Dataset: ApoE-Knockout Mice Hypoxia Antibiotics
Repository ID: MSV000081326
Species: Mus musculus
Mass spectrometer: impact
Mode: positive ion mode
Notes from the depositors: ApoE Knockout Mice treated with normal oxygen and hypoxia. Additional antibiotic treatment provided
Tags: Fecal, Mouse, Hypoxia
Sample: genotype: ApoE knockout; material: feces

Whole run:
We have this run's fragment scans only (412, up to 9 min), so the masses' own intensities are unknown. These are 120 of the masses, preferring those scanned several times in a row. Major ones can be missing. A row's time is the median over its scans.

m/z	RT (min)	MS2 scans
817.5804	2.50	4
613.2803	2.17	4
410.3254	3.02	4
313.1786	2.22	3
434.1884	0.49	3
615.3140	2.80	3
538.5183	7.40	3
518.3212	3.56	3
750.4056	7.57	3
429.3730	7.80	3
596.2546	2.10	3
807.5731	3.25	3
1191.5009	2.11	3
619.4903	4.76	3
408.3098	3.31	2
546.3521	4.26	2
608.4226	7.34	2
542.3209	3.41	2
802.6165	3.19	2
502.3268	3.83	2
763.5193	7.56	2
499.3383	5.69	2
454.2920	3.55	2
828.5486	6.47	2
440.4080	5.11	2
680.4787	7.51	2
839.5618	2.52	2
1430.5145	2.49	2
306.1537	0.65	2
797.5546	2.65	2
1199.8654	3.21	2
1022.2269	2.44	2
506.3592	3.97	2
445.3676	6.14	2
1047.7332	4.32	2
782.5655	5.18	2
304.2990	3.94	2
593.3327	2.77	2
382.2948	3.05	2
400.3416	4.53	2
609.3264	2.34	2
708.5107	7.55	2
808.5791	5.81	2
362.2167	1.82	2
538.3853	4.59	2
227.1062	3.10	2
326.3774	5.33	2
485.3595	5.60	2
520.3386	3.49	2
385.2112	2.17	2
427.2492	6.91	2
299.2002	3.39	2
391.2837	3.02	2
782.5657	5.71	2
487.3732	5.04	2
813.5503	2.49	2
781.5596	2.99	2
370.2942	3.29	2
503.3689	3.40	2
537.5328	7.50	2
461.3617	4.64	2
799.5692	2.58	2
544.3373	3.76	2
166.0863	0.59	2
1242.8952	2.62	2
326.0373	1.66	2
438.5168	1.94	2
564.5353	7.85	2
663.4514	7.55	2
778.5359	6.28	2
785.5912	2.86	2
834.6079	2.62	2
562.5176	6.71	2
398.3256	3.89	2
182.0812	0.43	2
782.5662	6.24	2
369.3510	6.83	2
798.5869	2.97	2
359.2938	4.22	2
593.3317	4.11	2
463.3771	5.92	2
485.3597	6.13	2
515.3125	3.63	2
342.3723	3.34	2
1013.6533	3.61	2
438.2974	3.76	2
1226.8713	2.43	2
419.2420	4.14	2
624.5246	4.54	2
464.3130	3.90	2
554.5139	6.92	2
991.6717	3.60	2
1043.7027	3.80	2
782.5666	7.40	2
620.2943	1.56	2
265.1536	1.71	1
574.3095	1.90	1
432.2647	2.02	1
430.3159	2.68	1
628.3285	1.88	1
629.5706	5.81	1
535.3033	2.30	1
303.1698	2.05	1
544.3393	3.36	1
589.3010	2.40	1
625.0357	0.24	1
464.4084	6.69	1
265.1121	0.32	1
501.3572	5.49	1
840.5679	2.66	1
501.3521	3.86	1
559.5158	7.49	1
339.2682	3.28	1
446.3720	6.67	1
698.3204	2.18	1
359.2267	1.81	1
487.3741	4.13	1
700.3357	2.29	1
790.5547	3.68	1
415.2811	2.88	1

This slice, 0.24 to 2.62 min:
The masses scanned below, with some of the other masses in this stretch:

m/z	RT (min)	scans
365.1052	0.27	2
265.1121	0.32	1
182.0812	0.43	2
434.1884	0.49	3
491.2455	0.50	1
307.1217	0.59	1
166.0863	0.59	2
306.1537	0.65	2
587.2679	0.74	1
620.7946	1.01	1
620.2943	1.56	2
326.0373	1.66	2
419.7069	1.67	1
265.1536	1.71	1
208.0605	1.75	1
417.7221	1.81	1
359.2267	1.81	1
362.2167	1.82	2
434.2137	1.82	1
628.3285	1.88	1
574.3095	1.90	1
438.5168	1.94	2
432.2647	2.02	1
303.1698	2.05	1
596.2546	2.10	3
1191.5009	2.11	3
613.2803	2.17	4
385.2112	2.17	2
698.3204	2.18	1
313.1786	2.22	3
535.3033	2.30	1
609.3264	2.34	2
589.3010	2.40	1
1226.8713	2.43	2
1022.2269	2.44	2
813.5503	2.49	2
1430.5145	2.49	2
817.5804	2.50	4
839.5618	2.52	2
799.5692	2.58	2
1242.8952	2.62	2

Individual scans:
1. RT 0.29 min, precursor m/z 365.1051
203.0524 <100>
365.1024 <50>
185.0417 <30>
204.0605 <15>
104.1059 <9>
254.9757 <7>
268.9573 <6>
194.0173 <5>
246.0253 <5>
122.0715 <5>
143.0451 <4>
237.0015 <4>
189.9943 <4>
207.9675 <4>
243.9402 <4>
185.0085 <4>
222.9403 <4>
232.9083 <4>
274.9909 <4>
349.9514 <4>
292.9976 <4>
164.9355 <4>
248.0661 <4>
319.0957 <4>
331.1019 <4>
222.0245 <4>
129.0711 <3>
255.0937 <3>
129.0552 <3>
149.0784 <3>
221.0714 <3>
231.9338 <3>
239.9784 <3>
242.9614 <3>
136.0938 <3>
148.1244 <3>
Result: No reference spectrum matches. No formula scored well. Precursor loses C6H10O5 to 203.0524, C6H12O6 to 185.0417.

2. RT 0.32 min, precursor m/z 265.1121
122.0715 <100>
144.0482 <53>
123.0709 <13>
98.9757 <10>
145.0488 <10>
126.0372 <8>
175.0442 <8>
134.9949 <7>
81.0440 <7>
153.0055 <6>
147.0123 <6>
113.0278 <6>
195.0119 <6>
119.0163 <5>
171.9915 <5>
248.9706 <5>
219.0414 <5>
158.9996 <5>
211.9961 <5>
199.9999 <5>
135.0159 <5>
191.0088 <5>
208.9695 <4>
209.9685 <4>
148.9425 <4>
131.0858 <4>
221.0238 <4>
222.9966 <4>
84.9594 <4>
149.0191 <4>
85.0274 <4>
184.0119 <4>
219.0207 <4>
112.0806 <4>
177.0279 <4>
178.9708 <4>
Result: Best ion formula, uncertain: C12H17N4OS+. Estimated probability 0.73. Class: Diazines.
Annotated peaks:
81.0440 C4H5N2+
122.0715 C6H8N3+
126.0372 C6H8NS+
131.0858 C10H11+
144.0482 C6H10NOS+

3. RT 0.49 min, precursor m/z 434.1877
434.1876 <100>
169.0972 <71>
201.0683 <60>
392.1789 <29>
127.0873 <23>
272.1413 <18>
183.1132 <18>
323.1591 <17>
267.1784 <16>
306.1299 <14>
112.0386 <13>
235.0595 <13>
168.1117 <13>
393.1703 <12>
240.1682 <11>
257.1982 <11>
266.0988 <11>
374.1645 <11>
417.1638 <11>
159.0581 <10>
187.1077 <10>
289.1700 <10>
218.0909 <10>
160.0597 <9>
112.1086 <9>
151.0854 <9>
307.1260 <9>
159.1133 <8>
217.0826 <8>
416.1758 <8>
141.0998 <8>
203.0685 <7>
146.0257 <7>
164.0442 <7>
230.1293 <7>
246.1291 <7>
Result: Ion C17H32N5O4S2+, likely [M+H]+ of C17H31N5O4S2; structure open. A better scan would help confirm this. Estimated probability 0.80.
Annotated peaks:
112.0386 C5H6NO2+
151.0854 C8H11N2O+
159.0581 C6H11N2OS+
159.1133 C7H15N2O2+
160.0597 C6H10NO4+
164.0442 C7H6N3O2+
169.0972 C8H13N2O2+
183.1132 C9H15N2O2+
187.1077 C8H15N2O3+
201.0683 C8H13N2O2S+
203.0685 C10H9N3O2+•
217.0826 C9H17N2S2+
235.0595 C13H15S2+
266.0988 C9H20N3O2S2+
272.1413 C12H22N3O2S+
306.1299 C12H24N3O2S2+
307.1260 C11H23N4O2S2+
416.1758 C17H30N5O3S2+
434.1876 precursor

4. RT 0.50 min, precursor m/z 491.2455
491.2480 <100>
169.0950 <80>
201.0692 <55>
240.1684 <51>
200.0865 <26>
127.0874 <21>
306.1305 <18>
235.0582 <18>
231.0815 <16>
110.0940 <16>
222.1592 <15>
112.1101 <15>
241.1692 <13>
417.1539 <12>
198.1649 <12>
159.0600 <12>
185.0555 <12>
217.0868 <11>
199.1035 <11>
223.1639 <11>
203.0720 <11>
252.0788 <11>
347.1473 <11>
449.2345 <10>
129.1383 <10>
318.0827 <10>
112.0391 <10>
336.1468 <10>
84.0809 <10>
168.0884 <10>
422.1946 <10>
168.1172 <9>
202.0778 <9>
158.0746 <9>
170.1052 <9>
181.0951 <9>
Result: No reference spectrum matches. No formula scored well. Precursor loses C2H2O to 449.2345. Small ions: 129.1383 C7H17N2+, 112.0391 C5H6NO2+, 84.0809 C5H10N+.

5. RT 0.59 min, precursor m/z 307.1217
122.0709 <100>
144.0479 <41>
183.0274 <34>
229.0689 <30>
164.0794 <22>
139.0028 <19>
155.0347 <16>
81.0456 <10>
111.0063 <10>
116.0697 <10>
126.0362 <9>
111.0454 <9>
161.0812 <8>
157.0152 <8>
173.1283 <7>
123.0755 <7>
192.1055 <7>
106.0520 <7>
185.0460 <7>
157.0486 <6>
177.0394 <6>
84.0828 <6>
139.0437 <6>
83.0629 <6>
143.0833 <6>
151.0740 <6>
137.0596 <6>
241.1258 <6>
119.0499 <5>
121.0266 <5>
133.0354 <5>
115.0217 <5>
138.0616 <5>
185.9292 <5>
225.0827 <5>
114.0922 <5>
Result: Composition C14H19N4O2S+; not identified further. Estimated probability 0.91. Class: Diazines.
Annotated peaks:
115.0217 C5H7OS+
116.0697 C5H10NO2+
119.0499 C8H7O+
122.0709 C6H8N3+
126.0362 C6H8NS+
137.0596 C8H9O2+
144.0479 C6H10NOS+
161.0812 C8H9N4+
177.0394 C7H5N4O2+
185.0460 C9H5N4O+

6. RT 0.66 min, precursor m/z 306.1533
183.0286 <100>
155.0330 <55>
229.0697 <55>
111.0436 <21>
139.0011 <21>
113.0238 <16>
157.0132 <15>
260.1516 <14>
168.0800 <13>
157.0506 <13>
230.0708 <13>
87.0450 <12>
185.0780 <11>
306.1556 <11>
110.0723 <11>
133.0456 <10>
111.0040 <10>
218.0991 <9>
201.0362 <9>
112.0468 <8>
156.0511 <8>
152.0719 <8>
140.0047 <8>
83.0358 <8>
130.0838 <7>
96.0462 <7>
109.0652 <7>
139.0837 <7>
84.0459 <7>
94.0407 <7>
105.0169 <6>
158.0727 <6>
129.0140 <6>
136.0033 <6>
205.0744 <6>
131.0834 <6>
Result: Best ion formula, uncertain: C13H24NO7+. A better scan would help confirm this.

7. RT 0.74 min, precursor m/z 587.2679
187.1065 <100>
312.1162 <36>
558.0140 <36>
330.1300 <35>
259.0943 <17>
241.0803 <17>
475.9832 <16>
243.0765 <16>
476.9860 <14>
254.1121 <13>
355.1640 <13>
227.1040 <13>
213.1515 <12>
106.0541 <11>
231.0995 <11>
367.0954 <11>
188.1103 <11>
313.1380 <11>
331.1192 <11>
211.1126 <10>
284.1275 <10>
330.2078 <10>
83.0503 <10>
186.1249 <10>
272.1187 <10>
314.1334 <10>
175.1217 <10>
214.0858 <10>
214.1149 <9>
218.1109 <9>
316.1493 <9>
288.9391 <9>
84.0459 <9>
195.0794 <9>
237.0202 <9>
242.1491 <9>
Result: Ion C24H39N6O11+, likely [M+H]+ of C24H38N6O11; structure open. A better scan would help confirm this. Estimated probability 0.76.
Chance of each structure for C24H38N6O11 [M+H]+:
CC(NC(=O)C1CCCN1C(=O)C(C)NC(=O)C(C)NC(=O)C(CCC(=O)O)NC(=O)C(N)CCC(=O)O)C(=O)O (in silico) 0.14
other 0.86
Annotated peaks:
175.1217 C11H15N2+
187.1065 C8H15N2O3+
195.0794 C14H11O+
213.1515 C15H19N+•
214.0858 C13H12NO2+
227.1040 C11H11N6+
231.0995 C12H13N3O2+•
241.0803 C8H11N5O4+•
242.1491 C11H20N3O3+
243.0765 C13H11N2O3+
254.1121 C11H16N3O4+
284.1275 C17H18NO3+
313.1380 C14H21N2O6+
314.1334 C13H20N3O6+
316.1493 C13H22N3O6+
331.1192 C7H19N6O9+
367.0954 C10H17N5O10+•

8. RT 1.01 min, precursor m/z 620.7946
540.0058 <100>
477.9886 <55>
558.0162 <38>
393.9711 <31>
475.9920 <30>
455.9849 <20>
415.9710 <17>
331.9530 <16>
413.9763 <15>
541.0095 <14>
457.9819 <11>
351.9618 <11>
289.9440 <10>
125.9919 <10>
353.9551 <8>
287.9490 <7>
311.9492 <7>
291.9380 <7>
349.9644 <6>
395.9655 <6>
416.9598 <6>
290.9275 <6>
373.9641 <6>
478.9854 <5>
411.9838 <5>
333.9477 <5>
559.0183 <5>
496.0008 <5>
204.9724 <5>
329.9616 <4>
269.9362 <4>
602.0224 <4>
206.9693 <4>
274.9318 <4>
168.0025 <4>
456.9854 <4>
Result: Likely inorganic or metal-containing ion. Estimated probability 0.80.

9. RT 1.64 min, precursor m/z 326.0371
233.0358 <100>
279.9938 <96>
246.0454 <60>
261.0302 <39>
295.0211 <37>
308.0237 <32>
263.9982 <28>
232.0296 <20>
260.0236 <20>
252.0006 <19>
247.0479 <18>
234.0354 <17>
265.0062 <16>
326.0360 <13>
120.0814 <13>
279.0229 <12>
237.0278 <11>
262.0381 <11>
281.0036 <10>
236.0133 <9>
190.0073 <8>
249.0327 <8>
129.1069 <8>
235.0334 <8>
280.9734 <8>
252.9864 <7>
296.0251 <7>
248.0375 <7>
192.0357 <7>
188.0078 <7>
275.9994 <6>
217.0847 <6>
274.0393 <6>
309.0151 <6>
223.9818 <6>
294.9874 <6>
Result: Likely Urothion, CSc1c(C(O)CO)sc2nc3nc(N)[nH]c(=O)c3nc12 (C11H11N5O3S2, [M+H]+).

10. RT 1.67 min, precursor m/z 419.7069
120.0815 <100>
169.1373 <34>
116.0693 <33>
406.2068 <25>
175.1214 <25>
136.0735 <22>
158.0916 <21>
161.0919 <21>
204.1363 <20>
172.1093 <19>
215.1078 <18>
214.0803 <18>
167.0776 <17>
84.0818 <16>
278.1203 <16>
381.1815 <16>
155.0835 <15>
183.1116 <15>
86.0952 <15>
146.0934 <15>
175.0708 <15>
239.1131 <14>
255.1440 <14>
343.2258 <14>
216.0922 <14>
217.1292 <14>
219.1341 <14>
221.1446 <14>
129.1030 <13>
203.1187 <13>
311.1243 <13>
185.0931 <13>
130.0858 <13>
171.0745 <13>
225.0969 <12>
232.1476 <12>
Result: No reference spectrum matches. No formula scored well. Small ions: 161.0919 C6H13N2O3+, 158.0916 C6H12N3O2+, 130.0858 C6H12NO2+.

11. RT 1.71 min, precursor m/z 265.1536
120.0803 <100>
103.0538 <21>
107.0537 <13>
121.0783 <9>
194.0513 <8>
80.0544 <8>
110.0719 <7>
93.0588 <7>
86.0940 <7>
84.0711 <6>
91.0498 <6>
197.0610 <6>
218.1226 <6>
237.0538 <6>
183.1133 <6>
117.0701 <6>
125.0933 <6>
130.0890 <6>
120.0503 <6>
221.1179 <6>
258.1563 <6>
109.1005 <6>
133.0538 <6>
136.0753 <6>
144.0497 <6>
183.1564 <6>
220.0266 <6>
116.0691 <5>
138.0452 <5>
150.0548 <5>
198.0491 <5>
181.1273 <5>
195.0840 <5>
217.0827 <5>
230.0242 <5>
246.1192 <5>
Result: Ion C14H21N2O3+, likely [M+H]+ of C14H20N2O3; structure open. Estimated probability 0.82. Class: Carboxylic acids and derivatives.
Annotated peaks:
91.0498 C2H7N2O2+
103.0538 C8H7+
109.1005 C8H13+
117.0701 C9H9+
120.0803 C8H10N+
136.0753 C8H10NO+
150.0548 C8H8NO2+
183.1133 C9H15N2O2+

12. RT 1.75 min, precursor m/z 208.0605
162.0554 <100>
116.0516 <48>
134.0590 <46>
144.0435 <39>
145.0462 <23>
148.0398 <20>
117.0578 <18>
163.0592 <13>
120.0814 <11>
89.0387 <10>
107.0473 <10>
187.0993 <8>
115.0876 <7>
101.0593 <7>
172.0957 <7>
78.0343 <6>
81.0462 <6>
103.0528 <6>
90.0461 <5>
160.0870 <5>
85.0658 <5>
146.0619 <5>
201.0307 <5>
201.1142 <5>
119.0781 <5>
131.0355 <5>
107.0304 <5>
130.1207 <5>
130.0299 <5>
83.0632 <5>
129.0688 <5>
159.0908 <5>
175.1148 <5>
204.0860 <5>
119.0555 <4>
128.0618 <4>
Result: Composition C10H10NO4+; not identified further. A better scan would help confirm this. Estimated probability 0.98.
Chance of each structure for C10H9NO4 [M+H]+:
JS-1, O=C(O)C1Cc2cc(O)c(O)cc2C=N1 0.07
2-methyl-5,6-dioxo-1,3-dihydroindole-2-carboxylic acid, CC1(C(=O)O)CC2=CC(=O)C(=O)C=C2N1 0.03
other 0.90
Annotated peaks:
78.0343 C5H4N+
89.0387 C7H5+
120.0814 C8H10N+
134.0590 C8H8NO+
144.0435 C9H6NO+
148.0398 C8H6NO2+
162.0554 C9H8NO2+

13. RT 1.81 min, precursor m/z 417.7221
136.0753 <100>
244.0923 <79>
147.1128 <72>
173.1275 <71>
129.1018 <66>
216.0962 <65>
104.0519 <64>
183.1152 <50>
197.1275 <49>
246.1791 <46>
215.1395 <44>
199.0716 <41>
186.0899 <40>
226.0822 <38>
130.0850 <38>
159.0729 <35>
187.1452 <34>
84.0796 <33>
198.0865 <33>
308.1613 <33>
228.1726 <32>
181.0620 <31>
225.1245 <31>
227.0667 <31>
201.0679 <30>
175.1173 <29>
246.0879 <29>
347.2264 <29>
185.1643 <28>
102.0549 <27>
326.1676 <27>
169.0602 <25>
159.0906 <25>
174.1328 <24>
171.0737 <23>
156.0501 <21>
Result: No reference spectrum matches. No formula scored well. Small ions: 169.0602 C7H9N2O3+, 159.0906 C10H11N2+, 147.1128 C6H15N2O2+, 136.0753 C8H10NO+, 129.1018 C6H13N2O+, 102.0549 C4H8NO2+. Often a marker: 159.0906 (tryptophan immonium), 136.0753 (tyrosine immonium); isomers are possible.

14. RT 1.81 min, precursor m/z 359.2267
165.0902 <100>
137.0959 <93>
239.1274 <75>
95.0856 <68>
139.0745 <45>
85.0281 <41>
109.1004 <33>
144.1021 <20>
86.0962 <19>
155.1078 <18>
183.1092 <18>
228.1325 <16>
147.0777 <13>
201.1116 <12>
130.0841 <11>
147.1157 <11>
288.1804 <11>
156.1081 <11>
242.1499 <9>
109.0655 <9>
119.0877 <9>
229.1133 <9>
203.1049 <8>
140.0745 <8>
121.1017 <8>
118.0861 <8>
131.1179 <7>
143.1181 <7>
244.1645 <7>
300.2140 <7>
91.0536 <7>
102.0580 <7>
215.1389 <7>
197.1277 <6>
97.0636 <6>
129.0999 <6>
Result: Best ion formula, uncertain: C16H31N4O5+. A better scan would help confirm this. Estimated probability 0.75.
Chance of each structure for C16H30N4O5 [M+H]+:
Ile-Gln-Val, CCC(C)C(N)C(=O)NC(CCC(N)=O)C(=O)NC(C(=O)O)C(C)C 0.04
Val-Gln-Ile, CCC(C)C(NC(=O)C(CCC(N)=O)NC(=O)C(N)C(C)C)C(=O)O 0.03
Leu-Gln-Val, CC(C)CC(N)C(=O)NC(CCC(N)=O)C(=O)NC(C(=O)O)C(C)C 0.03
other 0.90
Annotated peaks:
85.0281 C4H5O2+
86.0962 C5H12N+
91.0536 C7H7+
95.0856 C7H11+
109.0655 C7H9O+
109.1004 C8H13+
118.0861 C5H12NO2+
121.1017 C9H13+
131.1179 C6H15N2O+
137.0959 C9H13O+
139.0745 C8H11O2+
143.1181 C7H15N2O+
144.1021 C7H14NO2+
147.1157 C11H15+
165.0902 C10H13O2+
183.1092 C4H15N4O4+
197.1277 C10H17N2O2+
201.1116 C10H17O4+
215.1389 C10H19N2O3+
239.1274 C13H19O4+
242.1499 C11H20N3O3+
244.1645 C11H22N3O3+
288.1804 C14H26NO5+

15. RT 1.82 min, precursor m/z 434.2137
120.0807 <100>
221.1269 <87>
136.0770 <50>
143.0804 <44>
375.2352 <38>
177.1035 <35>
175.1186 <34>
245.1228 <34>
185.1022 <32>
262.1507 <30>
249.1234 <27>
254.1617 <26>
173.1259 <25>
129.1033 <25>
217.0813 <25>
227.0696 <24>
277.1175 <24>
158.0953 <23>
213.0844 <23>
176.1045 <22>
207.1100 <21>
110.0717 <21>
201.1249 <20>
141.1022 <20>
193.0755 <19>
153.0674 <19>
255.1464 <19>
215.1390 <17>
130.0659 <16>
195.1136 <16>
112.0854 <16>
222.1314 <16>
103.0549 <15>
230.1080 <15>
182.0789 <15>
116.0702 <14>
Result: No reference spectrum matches. No formula scored well. Small ions: 141.1022 C7H13N2O+, 120.0807 C8H10N+, 116.0702 C5H10NO2+. Often a marker: 120.0807 (phenylalanine immonium); isomers are possible.

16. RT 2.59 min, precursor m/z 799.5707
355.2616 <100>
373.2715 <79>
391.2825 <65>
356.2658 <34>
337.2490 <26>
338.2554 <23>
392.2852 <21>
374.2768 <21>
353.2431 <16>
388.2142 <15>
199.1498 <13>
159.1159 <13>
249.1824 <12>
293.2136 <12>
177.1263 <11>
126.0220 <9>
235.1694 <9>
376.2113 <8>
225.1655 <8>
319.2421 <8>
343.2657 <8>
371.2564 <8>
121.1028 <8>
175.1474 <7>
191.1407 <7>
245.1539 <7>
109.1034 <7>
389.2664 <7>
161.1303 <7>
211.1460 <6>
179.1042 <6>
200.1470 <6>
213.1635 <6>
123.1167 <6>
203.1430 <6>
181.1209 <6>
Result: Composition C48H79O9+; not identified further. Another ion of the same compound would help confirm this. Estimated probability 0.97.
Annotated peaks:
123.1167 C9H15+
159.1159 C12H15+
175.1474 C13H19+
177.1263 C12H17O+
181.1209 C11H17O2+
203.1430 C14H19O+
213.1635 C16H21+
235.1694 C15H23O2+
245.1539 C16H21O2+
319.2421 C24H31+
355.2616 C24H35O2+
371.2564 C24H35O3+
373.2715 C24H37O3+
389.2664 C24H37O4+
391.2825 C24H39O4+

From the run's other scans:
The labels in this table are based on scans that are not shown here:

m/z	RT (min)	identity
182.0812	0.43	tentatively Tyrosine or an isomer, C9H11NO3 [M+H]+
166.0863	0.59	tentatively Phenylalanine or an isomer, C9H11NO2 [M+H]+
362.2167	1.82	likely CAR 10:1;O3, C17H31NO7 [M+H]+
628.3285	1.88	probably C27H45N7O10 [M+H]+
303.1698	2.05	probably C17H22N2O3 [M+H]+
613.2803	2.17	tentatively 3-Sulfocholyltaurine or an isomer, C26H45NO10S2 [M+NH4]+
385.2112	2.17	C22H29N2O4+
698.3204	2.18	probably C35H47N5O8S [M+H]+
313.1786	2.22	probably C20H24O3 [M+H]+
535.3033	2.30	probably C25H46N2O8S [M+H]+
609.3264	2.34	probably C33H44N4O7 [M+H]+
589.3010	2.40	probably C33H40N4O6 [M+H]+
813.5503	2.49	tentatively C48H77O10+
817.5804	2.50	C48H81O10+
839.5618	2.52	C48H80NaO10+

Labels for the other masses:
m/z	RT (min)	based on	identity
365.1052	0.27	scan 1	unknown
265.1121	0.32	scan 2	tentatively C12H17N4OS+
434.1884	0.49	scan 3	probably C17H31N5O4S2 [M+H]+
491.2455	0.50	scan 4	unknown
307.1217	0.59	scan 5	C14H19N4O2S+
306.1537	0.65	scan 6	tentatively C13H24NO7+
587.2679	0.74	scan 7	probably C24H38N6O11 [M+H]+
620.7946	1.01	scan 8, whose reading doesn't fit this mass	unknown
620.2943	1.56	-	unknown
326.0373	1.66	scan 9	likely Urothion, C11H11N5O3S2 [M+H]+
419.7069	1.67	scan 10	unknown
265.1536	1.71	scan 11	probably C14H20N2O3 [M+H]+
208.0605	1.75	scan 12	probably C10H10NO4+
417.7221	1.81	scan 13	unknown
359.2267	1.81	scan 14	tentatively C16H31N4O5+
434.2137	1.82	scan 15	unknown
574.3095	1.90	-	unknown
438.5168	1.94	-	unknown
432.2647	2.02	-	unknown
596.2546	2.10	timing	probably [M+H]+ of the molecule that gives 613.2803 (tentatively 3-Sulfocholyltaurine or an isomer)
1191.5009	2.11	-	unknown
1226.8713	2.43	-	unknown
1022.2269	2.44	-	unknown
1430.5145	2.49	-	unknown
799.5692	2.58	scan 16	probably C48H79O9+
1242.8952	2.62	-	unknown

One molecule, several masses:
- At 2.17 min, 2 masses probably come from one molecule, tentatively 3-Sulfocholyltaurine or an isomer (C26H45NO10S2): 613.2803 [M+NH4]+ and 596.2546 [M+H]+.